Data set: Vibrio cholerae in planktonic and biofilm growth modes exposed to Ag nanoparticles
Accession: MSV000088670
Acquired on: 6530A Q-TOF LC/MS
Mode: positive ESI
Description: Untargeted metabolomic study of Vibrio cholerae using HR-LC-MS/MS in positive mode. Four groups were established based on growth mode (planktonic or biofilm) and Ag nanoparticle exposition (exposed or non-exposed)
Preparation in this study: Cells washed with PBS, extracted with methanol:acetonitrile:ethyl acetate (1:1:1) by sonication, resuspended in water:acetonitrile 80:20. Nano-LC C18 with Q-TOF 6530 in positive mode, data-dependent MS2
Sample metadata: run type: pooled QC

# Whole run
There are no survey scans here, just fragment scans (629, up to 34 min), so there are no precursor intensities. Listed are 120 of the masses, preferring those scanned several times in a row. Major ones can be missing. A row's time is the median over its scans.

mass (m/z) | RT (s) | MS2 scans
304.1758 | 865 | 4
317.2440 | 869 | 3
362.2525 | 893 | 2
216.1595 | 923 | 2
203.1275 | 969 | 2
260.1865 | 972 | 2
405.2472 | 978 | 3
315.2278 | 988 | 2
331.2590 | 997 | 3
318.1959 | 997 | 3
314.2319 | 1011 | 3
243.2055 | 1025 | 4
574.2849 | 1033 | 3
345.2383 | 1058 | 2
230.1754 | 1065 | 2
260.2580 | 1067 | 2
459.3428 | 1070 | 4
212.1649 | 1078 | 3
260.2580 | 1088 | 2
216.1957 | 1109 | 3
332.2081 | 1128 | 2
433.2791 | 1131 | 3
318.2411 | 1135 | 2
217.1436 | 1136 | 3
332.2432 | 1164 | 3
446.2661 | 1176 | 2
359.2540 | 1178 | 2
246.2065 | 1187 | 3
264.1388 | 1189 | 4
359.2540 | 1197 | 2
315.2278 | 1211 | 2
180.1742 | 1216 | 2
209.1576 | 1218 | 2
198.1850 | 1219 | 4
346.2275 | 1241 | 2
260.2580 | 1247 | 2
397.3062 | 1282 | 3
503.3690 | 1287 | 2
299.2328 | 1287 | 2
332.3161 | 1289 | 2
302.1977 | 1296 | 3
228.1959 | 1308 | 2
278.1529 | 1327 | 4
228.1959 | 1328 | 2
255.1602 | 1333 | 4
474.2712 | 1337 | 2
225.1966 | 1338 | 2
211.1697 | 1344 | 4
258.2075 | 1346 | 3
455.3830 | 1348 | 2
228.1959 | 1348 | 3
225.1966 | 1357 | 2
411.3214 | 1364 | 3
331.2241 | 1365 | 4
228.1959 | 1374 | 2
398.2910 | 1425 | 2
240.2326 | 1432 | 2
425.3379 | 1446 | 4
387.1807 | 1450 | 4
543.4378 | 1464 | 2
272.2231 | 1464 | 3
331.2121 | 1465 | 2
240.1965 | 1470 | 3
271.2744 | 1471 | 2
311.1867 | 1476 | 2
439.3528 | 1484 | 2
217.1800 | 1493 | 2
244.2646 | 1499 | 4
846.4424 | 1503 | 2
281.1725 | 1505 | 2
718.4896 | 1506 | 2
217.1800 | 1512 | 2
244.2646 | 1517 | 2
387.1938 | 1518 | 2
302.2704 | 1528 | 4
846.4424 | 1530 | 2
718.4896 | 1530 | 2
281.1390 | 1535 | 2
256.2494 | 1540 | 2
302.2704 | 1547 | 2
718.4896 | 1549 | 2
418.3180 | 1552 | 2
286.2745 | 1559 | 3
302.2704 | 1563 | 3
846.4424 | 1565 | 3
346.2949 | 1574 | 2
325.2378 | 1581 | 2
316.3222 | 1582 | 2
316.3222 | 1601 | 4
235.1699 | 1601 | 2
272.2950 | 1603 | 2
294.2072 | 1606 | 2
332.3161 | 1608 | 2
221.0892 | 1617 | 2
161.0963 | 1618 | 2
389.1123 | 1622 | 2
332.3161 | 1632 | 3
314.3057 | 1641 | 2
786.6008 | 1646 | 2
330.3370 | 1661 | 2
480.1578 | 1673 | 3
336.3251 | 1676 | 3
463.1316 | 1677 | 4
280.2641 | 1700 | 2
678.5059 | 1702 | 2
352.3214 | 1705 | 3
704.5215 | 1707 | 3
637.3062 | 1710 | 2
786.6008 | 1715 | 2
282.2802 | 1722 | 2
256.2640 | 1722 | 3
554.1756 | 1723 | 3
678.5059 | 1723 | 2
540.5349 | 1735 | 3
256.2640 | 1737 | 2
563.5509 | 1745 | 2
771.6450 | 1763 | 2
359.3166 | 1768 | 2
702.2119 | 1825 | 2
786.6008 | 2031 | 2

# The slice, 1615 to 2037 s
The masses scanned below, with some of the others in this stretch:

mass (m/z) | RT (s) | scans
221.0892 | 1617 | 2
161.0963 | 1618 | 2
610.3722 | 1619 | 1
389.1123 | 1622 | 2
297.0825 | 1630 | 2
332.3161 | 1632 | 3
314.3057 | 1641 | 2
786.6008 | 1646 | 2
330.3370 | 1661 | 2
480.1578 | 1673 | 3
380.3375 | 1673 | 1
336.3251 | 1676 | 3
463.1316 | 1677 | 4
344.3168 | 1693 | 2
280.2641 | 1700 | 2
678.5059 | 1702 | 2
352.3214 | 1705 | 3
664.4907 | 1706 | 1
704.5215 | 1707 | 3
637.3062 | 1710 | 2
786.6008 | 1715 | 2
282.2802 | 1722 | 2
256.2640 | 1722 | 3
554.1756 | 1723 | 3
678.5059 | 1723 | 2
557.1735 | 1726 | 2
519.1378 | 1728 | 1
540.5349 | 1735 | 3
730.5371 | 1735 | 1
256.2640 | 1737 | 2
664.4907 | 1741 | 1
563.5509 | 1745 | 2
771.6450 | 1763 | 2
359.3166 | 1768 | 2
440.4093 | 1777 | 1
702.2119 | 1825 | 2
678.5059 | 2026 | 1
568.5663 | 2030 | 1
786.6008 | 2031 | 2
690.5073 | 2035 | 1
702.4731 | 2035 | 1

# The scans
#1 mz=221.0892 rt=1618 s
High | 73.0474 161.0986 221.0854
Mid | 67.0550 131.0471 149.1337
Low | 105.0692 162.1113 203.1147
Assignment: Likely siloxane background ion.

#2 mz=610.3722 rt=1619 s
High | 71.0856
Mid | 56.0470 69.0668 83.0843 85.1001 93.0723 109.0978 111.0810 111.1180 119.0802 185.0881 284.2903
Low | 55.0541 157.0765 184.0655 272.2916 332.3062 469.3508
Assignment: Fragments with one fitting formula: 119.0802 C4H11N2O2+, 111.0810 C7H11O+, 85.1001 C6H13+, 83.0843 C6H11+, 71.0856 C5H11+, 55.0541 C4H7+.

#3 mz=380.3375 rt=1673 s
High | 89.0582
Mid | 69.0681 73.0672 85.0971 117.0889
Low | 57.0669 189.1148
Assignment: Tentatively 3,6,9,12-Tetraoxatetracosan-1-ol, CCCCCCCCCCCCOCCOCCOCCOCCO or a related isomer (C20H42O5, [M+NH4]+).

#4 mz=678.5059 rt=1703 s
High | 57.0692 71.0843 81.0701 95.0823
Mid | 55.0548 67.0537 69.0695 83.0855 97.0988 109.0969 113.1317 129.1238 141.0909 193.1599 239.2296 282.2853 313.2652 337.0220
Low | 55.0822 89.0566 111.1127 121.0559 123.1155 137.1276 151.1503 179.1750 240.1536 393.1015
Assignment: C36H73NO8P+; most likely C36H69O8P as [M+NH4]+. No structure assigned. Class: Glycerophospholipids.
Assigned peaks: 141.0909 C8H13O2+; 123.1155 C9H15+; 113.1317 C8H17+; 83.0855 C6H11+; 81.0701 C6H9+; 71.0843 C5H11+; 69.0695 C5H9+; 67.0537 C5H7+; 57.0692 C4H9+; 55.0548 C4H7+

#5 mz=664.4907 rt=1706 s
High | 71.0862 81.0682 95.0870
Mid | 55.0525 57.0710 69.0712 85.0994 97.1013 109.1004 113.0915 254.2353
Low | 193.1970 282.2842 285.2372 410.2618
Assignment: Tentative composition C35H71NO8P+. Class: Glycerophospholipids. A better scan would help confirm this.
Assigned peaks: 109.1004 C8H13+; 97.1013 C7H13+; 71.0862 C5H11+; 57.0710 C4H9+

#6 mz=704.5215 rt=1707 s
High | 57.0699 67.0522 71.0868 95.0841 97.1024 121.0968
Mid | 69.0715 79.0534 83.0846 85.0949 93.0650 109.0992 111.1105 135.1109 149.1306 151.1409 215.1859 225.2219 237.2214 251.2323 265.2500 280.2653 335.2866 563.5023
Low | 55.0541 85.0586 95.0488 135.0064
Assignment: C38H75NO8P+; most likely C38H71O8P as [M+NH4]+. No structure assigned.

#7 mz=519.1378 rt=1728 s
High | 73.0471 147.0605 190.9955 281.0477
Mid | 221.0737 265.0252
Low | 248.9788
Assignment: Likely siloxane background ion.

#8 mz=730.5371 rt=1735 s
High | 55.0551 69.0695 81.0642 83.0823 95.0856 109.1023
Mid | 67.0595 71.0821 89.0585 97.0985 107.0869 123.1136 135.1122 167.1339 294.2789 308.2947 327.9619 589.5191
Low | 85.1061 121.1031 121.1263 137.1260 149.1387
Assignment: C40H77NO8P+; most likely C40H76NO8P as [M+H]+. No structure assigned. Class: Glycerophospholipids.
Assigned peaks: 589.5191 C38H69O4+; 308.2947 C20H38NO+; 294.2789 C19H36NO+; 95.0856 C7H11+; 69.0695 C5H9+; 55.0551 C4H7+

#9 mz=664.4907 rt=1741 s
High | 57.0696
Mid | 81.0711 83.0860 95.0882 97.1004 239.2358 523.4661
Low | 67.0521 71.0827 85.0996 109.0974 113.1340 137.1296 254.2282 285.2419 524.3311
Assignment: The ion is C35H71NO8P+. Class: Glycerophospholipids.
Assigned peaks: 285.2419 C17H33O3+; 239.2358 C16H31O+; 97.1004 C7H13+; 83.0860 C6H11+; 57.0696 C4H9+

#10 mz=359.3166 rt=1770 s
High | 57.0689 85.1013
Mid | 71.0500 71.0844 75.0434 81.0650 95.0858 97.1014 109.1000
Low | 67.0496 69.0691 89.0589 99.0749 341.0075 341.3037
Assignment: Lipid MG 18:0 (C21H42O4, [M+H]+); chains and positions are not fixed.
Assigned peaks: 341.3037 C21H41O3+ loss of H2O; 109.1000 C8H13+; 97.1014 C7H13+; 95.0858 C7H11+; 85.1013 C6H13+; 75.0434 C3H7O2+; 71.0844 C5H11+; 71.0500 C4H7O+; 69.0691 C5H9+; 57.0689 C4H9+

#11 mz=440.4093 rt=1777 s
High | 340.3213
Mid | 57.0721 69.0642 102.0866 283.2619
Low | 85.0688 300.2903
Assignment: C27H54NO3+; most likely C27H53NO3 as [M+H]+. No structure assigned.
Assigned peaks: 340.3213 C21H42NO2+; 300.2903 C18H38NO2+; 283.2619 C18H35O2+
Chance of each structure for C27H53NO3 [M+H]+: CCCCCCCCCCCCCCCC(=O)OCCN1C(C)(C)CC(O)CC1(C)C (in silico) 20%; not listed 80%

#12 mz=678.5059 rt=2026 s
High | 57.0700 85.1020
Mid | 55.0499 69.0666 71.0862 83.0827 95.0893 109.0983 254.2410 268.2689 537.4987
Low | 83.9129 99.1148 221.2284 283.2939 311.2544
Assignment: Fragments with one fitting formula: 85.1020 C6H13+, 71.0862 C5H11+, 57.0700 C4H9+.

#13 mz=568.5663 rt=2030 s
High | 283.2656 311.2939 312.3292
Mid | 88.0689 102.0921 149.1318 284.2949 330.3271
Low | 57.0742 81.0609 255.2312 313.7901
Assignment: Tentative composition C36H74NO3+. A better scan would help confirm this.

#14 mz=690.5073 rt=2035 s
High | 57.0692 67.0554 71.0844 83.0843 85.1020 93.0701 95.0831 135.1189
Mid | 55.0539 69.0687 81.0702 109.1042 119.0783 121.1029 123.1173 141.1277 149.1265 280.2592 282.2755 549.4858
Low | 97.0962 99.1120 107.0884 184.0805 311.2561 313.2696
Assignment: The ion is C37H73NO8P+. Class: Glycerophospholipids.
Assigned peaks: 549.4858 C35H65O4+; 311.2561 C19H35O3+; 141.1277 C9H17O+; 123.1173 C9H15+; 93.0701 C7H9+; 85.1020 C6H13+; 83.0843 C6H11+; 81.0702 C6H9+; 71.0844 C5H11+; 69.0687 C5H9+; 57.0692 C4H9+; 55.0539 C4H7+

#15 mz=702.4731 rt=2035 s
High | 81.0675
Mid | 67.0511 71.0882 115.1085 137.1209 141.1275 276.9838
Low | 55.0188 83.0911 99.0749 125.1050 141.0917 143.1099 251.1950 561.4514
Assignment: Fragments with one fitting formula: 141.0917 C8H13O2+, 55.0188 C3H3O+.

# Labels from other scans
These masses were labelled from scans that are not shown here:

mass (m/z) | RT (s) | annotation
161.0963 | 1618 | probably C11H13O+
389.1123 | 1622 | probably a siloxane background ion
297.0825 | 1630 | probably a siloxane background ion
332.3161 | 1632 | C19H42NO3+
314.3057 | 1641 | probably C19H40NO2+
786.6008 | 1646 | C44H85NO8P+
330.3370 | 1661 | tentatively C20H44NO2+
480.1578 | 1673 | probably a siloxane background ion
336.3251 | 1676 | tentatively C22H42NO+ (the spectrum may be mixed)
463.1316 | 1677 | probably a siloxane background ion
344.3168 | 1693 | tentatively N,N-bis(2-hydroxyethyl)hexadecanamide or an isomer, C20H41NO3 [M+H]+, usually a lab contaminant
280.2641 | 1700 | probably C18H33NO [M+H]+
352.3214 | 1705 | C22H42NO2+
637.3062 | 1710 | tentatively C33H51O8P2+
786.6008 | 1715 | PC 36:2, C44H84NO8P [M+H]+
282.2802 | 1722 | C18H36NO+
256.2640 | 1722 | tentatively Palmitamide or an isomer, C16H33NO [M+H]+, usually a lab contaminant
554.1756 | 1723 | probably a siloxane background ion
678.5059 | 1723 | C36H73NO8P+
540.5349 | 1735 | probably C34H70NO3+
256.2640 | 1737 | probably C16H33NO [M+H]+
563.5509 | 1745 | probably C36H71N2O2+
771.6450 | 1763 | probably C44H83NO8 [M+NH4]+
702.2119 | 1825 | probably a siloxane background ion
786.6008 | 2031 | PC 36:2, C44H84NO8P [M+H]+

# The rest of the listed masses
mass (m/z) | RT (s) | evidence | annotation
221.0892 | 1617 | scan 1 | probably a siloxane background ion
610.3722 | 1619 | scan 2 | not assigned
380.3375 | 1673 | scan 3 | tentatively 3,6,9,12-Tetraoxatetracosan-1-ol or an isomer, C20H42O5 [M+NH4]+, usually a lab contaminant
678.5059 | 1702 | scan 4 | probably C36H69O8P [M+NH4]+
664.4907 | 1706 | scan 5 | tentatively C35H71NO8P+
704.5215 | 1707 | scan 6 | probably C38H71O8P [M+NH4]+
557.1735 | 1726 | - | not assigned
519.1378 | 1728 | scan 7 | probably a siloxane background ion
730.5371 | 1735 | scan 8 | probably C40H76NO8P [M+H]+
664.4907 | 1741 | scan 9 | C35H71NO8P+
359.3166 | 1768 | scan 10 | MG 18:0, C21H42O4 [M+H]+
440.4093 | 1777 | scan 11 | probably C27H53NO3 [M+H]+
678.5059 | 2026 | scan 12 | not assigned
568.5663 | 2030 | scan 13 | tentatively C36H74NO3+
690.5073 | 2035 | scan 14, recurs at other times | C37H73NO8P+ (perhaps background, or a peak's tail)
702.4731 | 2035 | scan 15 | not assigned